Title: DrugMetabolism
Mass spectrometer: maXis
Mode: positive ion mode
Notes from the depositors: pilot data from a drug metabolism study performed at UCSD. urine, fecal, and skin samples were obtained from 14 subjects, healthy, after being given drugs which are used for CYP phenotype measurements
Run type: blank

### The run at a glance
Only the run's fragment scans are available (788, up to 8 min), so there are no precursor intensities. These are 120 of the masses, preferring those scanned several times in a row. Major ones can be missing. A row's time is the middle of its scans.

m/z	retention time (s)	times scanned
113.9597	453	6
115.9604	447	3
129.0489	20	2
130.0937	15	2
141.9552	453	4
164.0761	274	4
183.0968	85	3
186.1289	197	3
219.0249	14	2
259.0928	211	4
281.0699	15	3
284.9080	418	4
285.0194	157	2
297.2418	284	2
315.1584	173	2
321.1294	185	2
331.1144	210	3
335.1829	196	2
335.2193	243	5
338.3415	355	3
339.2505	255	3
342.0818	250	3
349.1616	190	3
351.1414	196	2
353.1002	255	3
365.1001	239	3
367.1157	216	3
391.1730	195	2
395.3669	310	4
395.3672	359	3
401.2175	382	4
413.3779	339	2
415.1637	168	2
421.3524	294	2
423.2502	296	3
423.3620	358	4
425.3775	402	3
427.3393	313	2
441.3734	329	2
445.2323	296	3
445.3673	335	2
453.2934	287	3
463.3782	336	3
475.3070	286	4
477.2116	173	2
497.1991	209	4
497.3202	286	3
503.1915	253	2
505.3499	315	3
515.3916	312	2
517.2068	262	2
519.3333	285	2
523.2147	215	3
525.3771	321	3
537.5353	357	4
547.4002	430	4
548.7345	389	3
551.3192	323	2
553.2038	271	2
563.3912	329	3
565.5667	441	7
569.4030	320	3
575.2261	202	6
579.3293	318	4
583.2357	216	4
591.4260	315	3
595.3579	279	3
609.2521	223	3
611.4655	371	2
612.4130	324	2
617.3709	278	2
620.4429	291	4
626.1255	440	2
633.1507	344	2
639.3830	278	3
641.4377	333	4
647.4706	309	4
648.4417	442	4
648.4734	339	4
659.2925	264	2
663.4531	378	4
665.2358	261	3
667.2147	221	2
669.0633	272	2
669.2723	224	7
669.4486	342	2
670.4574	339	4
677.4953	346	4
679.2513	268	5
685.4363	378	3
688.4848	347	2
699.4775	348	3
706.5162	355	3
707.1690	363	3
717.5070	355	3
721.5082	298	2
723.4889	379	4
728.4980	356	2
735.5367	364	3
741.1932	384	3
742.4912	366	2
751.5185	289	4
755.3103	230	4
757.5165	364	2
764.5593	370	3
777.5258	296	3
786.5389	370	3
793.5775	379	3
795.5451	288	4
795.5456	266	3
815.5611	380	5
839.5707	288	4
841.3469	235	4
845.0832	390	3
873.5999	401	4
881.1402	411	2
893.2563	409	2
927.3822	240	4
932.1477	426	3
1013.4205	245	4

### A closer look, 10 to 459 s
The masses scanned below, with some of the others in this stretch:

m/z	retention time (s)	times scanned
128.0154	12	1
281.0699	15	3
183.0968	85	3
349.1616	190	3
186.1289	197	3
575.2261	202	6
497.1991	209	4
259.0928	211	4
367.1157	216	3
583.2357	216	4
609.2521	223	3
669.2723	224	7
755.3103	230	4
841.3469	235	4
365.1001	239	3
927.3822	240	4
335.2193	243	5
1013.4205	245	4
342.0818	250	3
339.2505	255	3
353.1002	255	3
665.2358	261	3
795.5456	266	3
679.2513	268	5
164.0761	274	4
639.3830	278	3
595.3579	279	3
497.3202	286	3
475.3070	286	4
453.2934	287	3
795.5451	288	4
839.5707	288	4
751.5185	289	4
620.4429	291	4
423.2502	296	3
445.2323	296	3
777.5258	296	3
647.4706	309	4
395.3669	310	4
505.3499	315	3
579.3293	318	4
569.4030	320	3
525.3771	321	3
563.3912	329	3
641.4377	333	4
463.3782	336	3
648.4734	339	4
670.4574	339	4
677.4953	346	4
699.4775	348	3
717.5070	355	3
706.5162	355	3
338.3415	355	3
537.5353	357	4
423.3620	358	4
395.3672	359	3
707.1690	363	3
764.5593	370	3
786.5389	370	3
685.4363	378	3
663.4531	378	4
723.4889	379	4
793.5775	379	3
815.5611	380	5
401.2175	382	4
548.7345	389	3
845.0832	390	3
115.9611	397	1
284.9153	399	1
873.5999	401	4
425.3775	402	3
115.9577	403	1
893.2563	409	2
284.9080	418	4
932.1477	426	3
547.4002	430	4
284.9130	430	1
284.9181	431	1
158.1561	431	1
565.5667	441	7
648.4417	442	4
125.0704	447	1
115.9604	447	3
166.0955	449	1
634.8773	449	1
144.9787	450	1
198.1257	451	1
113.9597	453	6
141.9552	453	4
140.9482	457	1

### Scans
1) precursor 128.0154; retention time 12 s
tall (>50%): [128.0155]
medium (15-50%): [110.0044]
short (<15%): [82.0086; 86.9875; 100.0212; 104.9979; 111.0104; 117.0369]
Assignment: Losses from the precursor: H2O to 110.0044, CO to 100.0212. Ion C5H6NOS+, likely [M+H]+ of C5H5NOS; structure open. (p = 0.86).
Candidates for C5H5NOS [M+H]+, with the chance of each: Pyrithione, On1ccccc1=S, p=22% | C1=CSC2OC2C=N1 (in silico), p=5% | 3-hydroxy-1H-pyridine-4-thione, Oc1c[nH]ccc1=S, p=3% | none of these, p=70%

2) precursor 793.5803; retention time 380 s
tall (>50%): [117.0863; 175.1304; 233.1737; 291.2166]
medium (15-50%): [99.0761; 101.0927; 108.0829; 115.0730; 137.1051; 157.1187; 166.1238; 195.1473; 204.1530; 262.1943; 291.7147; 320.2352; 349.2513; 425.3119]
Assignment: Ion formula probably C44H83NaO8P+. Another ion of the same compound would help confirm this.

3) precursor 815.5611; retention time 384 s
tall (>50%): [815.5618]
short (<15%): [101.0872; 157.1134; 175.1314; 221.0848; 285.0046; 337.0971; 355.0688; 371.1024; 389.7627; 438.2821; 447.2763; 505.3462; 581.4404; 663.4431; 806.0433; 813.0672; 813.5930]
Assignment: Ion formula probably C46H81NaO8P+. Another ion of the same compound would help confirm this.

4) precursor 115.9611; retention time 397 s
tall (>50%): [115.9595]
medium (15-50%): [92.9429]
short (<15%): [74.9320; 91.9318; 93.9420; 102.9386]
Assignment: Reads as inorganic or metal-containing ion. This scan alone may not settle the call. (p = 0.78)

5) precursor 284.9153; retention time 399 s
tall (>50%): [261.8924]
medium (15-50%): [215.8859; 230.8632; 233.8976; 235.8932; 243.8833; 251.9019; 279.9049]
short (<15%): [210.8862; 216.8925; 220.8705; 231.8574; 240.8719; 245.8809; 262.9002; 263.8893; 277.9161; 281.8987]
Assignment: Reads as inorganic or metal-containing ion. This scan alone may not settle the call. (p = 0.77)

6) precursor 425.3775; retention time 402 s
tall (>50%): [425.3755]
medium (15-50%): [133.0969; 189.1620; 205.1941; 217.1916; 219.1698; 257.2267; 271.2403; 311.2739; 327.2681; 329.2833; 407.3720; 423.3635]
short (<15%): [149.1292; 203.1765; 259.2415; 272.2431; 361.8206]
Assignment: Ion formula probably C30H49O+.

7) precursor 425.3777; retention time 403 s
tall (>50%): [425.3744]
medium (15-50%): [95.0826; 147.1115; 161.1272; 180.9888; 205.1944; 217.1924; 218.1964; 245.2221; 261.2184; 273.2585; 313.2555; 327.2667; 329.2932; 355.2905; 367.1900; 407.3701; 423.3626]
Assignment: Ion formula probably C30H49O+.

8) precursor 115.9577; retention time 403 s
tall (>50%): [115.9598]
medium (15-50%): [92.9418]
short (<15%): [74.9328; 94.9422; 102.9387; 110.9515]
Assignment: Reads as inorganic or metal-containing ion. (p = 0.80)

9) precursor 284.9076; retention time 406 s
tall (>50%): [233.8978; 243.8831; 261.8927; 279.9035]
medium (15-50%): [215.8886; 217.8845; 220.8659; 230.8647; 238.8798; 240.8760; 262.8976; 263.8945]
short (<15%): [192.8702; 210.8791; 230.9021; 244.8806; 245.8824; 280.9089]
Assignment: Reads as inorganic or metal-containing ion. This scan alone may not settle the call. (p = 0.62)

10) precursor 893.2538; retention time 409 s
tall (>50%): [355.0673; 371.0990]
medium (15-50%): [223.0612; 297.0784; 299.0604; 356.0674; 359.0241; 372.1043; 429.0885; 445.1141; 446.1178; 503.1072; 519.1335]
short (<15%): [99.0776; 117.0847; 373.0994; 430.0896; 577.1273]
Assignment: Reads as siloxane background ion. This scan alone may not settle the call. (p = 0.93)

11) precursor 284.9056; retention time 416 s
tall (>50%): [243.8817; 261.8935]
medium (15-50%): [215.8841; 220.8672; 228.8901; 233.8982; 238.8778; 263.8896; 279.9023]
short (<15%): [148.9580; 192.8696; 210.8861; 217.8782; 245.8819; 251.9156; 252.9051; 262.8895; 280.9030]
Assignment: Reads as inorganic or metal-containing ion. (p = 0.80)

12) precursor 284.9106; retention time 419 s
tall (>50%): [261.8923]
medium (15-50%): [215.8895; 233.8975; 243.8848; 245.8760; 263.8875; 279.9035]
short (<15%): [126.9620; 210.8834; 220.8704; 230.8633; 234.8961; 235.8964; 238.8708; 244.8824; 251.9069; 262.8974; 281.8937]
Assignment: Reads as inorganic or metal-containing ion. (p = 0.80)

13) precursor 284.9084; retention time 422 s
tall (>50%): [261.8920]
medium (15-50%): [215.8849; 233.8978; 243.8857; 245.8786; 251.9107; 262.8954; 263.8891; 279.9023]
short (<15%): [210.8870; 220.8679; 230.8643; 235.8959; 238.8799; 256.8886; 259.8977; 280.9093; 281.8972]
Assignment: Reads as inorganic or metal-containing ion. (p = 0.80)

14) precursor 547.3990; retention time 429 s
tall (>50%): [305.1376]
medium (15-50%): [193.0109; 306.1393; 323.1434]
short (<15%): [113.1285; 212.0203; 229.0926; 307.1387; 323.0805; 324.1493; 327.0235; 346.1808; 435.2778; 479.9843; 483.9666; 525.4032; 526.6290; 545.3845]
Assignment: Ion C33H55O6+, likely [M+H]+ of C33H54O6; structure open. This scan alone may not settle the call. (p = 0.84)

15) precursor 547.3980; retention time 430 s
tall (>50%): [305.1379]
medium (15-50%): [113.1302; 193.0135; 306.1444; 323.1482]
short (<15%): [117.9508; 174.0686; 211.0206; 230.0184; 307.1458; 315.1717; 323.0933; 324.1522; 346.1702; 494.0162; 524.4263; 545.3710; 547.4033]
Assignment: Tentatively Tris(2-ethylhexyl)trimellitate, CCCCC(CC)COC(=O)c1ccc(C(=O)OCC(CC)CCCC)c(C(=O)OCC(CC)CCCC)c1 or a related isomer (C33H54O6, [M+H]+). (p = 0.50) Class: Benzene and substituted derivatives.

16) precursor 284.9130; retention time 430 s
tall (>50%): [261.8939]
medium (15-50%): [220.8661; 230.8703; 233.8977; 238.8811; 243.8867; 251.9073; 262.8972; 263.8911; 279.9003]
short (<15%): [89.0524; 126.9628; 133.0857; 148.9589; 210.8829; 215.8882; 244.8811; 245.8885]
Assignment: Reads as inorganic or metal-containing ion. (p = 0.80)

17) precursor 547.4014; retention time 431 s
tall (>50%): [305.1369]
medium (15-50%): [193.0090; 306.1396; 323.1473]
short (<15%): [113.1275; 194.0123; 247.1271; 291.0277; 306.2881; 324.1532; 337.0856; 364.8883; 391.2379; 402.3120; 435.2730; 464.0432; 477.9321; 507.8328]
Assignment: Tentatively Tris(2-ethylhexyl)trimellitate, CCCCC(CC)COC(=O)c1ccc(C(=O)OCC(CC)CCCC)c(C(=O)OCC(CC)CCCC)c1 or a related isomer (C33H54O6, [M+H]+). This scan alone may not settle the call. (p = 0.52).
Candidates for C33H54O6 [M+H]+, with the chance of each: Tris(2-ethylhexyl)trimellitate, CCCCC(CC)COC(=O)c1ccc(C(=O)OCC(CC)CCCC)c(C(=O)OCC(CC)CCCC)c1, p=37% | trioctyl benzene-1,2,4-tricarboxylate, CCCCCCCCOC(=O)c1ccc(C(=O)OCCCCCCCC)c(C(=O)OCCCCCCCC)c1, p=19% | tris(2-methylheptyl) benzene-1,2,4-tricarboxylate, CCCCCC(C)COC(=O)c1ccc(C(=O)OCC(C)CCCCC)c(C(=O)OCC(C)CCCCC)c1, p=8% | CCCCCC(C)COC(=O)c1ccc(C(=O)OCCC(C)CCCC)c(C(=O)OCCCCC(C)CC)c1, p=3% | none of these, p=33%

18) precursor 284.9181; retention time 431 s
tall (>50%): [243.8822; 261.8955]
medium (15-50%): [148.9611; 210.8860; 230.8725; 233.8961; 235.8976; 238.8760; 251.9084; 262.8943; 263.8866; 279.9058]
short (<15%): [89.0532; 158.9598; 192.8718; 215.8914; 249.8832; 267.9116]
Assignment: Reads as inorganic or metal-containing ion. (p = 0.80)

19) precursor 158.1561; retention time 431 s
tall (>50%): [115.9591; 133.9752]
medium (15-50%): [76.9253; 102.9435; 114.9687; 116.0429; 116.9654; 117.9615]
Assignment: Reads as inorganic or metal-containing ion. (p = 0.80)

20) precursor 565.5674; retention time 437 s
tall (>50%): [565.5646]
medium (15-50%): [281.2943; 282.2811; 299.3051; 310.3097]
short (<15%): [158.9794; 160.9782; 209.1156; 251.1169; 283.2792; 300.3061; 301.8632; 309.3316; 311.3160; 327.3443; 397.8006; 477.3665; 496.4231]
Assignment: Ion formula probably C36H73N2O2+.

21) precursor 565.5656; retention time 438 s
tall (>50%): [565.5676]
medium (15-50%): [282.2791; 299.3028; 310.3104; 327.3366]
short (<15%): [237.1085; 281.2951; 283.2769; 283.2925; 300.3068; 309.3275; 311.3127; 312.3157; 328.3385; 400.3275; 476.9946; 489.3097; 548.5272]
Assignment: Tentatively N-[2-(hexadecanoylamino)ethyl]octadecanamide, CCCCCCCCCCCCCCCCCC(=O)NCCNC(=O)CCCCCCCCCCCCCCC or a related isomer (C36H72N2O2, [M+H]+). (p = 0.70)

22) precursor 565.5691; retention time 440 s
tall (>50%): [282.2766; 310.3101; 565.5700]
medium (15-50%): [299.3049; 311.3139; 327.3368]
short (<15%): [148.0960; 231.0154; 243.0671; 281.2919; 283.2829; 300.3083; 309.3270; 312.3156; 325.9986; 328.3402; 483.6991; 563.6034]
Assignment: Likely N-[2-(hexadecanoylamino)ethyl]octadecanamide, CCCCCCCCCCCCCCCCCC(=O)NCCNC(=O)CCCCCCCCCCCCCCC or a close isomer (C36H72N2O2, [M+H]+). (p = 0.72)

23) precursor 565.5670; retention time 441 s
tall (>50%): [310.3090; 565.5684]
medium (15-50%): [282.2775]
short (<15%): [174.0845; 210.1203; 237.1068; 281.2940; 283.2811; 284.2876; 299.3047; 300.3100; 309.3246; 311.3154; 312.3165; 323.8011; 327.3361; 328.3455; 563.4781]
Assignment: Likely N-[2-(hexadecanoylamino)ethyl]octadecanamide, CCCCCCCCCCCCCCCCCC(=O)NCCNC(=O)CCCCCCCCCCCCCCC or a close isomer (C36H72N2O2, [M+H]+). (p = 0.72)

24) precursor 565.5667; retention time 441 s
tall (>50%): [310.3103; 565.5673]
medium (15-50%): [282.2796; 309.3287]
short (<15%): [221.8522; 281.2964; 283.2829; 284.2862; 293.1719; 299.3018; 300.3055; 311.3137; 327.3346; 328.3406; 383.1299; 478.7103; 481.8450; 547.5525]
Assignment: Likely N-[2-(hexadecanoylamino)ethyl]octadecanamide, CCCCCCCCCCCCCCCCCC(=O)NCCNC(=O)CCCCCCCCCCCCCCC or a close isomer (C36H72N2O2, [M+H]+). (p = 0.72)

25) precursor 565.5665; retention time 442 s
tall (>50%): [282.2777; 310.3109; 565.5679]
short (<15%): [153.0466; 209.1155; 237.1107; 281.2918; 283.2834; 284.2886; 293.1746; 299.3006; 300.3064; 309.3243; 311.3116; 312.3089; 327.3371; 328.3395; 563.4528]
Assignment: Likely N-[2-(hexadecanoylamino)ethyl]octadecanamide, CCCCCCCCCCCCCCCCCC(=O)NCCNC(=O)CCCCCCCCCCCCCCC or a close isomer (C36H72N2O2, [M+H]+). (p = 0.72)

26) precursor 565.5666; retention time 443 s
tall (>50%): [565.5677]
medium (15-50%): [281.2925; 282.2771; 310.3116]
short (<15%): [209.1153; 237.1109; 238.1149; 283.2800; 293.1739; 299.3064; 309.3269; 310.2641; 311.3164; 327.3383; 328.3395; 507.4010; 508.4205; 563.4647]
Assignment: Likely N-[2-(hexadecanoylamino)ethyl]octadecanamide, CCCCCCCCCCCCCCCCCC(=O)NCCNC(=O)CCCCCCCCCCCCCCC or a close isomer (C36H72N2O2, [M+H]+). (p = 0.71)

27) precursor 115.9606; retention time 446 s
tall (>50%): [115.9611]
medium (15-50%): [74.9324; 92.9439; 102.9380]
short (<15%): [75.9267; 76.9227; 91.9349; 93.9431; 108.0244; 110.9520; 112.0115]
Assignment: Reads as inorganic or metal-containing ion. (p = 0.80)

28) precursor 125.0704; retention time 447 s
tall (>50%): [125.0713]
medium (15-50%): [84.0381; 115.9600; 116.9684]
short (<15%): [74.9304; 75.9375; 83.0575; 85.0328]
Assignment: Ion formula probably C6H9N2O+. This scan alone may not settle the call.

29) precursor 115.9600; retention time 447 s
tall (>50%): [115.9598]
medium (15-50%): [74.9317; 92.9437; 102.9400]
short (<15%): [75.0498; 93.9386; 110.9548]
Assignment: Reads as inorganic or metal-containing ion. (p = 0.80)

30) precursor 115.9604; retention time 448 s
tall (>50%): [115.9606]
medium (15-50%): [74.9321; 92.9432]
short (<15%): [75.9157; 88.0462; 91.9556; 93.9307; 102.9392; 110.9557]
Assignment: Reads as inorganic or metal-containing ion. (p = 0.80)

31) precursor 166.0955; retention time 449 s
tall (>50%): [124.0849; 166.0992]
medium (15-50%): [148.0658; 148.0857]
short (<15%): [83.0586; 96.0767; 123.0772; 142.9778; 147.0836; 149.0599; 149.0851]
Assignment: Losses from the precursor: H2O to 148.0857, C2H2O to 124.0849. Formula: undetermined. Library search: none.

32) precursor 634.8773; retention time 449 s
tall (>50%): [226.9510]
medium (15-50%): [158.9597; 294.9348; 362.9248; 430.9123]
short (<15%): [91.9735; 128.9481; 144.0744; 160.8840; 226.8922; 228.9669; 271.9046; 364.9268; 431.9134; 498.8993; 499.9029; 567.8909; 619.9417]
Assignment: Reads as salt cluster ion. (p = 0.80)

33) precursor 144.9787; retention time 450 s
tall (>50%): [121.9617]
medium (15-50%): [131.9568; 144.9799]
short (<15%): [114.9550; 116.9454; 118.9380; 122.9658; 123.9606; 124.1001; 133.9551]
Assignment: Reads as inorganic or metal-containing ion. (p = 0.80)

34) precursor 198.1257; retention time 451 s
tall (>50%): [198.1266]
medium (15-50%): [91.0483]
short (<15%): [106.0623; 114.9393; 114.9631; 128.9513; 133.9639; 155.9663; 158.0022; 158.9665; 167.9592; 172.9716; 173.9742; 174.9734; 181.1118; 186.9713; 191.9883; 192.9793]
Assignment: Composition C14H16N+; not identified further. This scan alone may not settle the call.

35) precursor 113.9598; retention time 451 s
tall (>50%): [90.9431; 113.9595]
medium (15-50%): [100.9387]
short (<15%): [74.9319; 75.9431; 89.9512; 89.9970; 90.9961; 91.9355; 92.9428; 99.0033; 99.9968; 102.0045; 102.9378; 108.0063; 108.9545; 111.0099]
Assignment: Reads as inorganic or metal-containing ion. This scan alone may not settle the call. (p = 0.78)

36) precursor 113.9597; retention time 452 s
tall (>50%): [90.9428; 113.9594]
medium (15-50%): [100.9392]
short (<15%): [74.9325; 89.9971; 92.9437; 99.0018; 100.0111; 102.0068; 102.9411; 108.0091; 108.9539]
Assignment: Reads as inorganic or metal-containing ion. (p = 0.80)

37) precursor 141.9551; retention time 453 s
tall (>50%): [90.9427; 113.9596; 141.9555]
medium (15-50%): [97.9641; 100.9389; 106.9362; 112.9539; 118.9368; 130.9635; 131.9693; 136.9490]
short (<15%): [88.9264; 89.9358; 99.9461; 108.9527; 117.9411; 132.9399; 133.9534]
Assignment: Reads as inorganic or metal-containing ion. (p = 0.80)

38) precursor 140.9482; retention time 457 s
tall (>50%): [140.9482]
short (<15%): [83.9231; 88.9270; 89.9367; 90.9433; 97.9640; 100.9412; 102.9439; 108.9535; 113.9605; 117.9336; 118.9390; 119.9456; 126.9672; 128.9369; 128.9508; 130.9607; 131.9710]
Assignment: Reads as inorganic or metal-containing ion. (p = 0.80)

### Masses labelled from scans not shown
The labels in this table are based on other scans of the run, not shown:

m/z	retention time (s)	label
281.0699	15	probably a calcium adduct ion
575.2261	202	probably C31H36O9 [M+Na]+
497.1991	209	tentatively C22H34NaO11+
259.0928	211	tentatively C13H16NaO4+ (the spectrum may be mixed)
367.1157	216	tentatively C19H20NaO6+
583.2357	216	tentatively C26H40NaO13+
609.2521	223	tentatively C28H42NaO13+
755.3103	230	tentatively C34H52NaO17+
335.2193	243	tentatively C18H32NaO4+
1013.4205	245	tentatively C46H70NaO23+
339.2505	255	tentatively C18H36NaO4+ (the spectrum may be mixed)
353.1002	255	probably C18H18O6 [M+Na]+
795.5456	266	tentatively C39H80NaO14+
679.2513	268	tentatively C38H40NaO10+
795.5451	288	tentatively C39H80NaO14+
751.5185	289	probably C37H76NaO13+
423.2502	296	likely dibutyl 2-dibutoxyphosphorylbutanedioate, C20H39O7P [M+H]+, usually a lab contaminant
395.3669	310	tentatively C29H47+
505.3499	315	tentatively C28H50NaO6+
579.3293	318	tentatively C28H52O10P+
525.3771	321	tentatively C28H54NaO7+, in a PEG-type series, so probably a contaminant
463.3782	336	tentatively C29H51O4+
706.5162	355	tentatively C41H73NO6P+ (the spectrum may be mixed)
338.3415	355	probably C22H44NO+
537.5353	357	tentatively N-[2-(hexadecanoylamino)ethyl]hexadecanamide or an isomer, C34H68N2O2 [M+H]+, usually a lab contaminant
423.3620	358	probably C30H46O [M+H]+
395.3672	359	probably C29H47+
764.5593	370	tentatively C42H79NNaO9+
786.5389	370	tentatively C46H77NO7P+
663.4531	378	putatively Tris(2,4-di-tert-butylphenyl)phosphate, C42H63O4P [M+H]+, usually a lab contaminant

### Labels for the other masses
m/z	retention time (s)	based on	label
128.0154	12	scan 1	probably C5H5NOS [M+H]+
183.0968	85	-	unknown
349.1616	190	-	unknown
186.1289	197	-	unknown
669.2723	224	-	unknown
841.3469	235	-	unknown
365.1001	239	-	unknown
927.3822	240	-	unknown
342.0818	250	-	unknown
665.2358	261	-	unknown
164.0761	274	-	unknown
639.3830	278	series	probably an ethoxylated polymer, one of a series with steps of C2H4O
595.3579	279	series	probably an ethoxylated polymer, one of a series with steps of C2H4O
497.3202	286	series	probably an ethoxylated polymer, one of a series with steps of C2H4O
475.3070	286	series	probably an ethoxylated polymer, one of a series with steps of C2H4O
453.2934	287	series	probably an ethoxylated polymer, one of a series with steps of C2H4O
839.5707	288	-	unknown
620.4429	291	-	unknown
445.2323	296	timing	probably [M+Na]+ of the molecule that gives 423.2502 (likely dibutyl 2-dibutoxyphosphorylbutanedioate), usually a lab contaminant
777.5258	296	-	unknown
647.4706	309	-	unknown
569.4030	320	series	probably an ethoxylated polymer, one of a series with steps of C2H4O
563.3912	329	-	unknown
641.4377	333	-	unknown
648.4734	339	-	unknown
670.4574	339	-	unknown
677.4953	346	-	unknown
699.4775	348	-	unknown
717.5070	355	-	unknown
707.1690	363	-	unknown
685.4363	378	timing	probably [M+Na]+ of the molecule that gives 663.4531 (putatively Tris(2,4-di-tert-butylphenyl)phosphate), usually a lab contaminant
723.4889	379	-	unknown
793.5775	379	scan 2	tentatively C44H83NaO8P+
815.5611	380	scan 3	tentatively C46H81NaO8P+
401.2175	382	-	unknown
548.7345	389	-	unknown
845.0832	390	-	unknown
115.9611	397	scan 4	probably an inorganic or metal-containing ion
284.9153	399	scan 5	probably an inorganic or metal-containing ion
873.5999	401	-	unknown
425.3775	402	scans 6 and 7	tentatively C30H49O+
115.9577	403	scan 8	probably an inorganic or metal-containing ion
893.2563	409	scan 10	probably a siloxane background ion
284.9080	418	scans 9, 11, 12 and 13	probably an inorganic or metal-containing ion
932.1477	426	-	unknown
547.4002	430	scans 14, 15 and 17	tentatively Tris(2-ethylhexyl)trimellitate or an isomer, C33H54O6 [M+H]+, usually a lab contaminant
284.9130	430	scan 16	probably an inorganic or metal-containing ion
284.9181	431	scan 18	probably an inorganic or metal-containing ion
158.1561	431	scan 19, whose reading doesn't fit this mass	unknown
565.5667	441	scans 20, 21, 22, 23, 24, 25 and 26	likely N-[2-(hexadecanoylamino)ethyl]octadecanamide or an isomer, C36H72N2O2 [M+H]+, usually a lab contaminant
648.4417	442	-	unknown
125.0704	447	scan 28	tentatively C6H9N2O+
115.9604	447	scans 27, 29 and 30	probably an inorganic or metal-containing ion
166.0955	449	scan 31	unknown
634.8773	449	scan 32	probably a salt cluster ion
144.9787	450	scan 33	probably an inorganic or metal-containing ion
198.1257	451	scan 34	probably C14H16N+
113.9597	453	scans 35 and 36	probably an inorganic or metal-containing ion
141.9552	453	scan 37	probably an inorganic or metal-containing ion
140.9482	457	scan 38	probably an inorganic or metal-containing ion

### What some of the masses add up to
- At 296 s, 2 masses probably come from one molecule, likely dibutyl 2-dibutoxyphosphorylbutanedioate (C20H39O7P), usually a lab contaminant: 423.2502 [M+H]+ and 445.2323 [M+Na]+.
- At 378 s, 2 masses probably come from one molecule, putatively Tris(2,4-di-tert-butylphenyl)phosphate (C42H63O4P), usually a lab contaminant: 663.4531 [M+H]+ and 685.4363 [M+Na]+.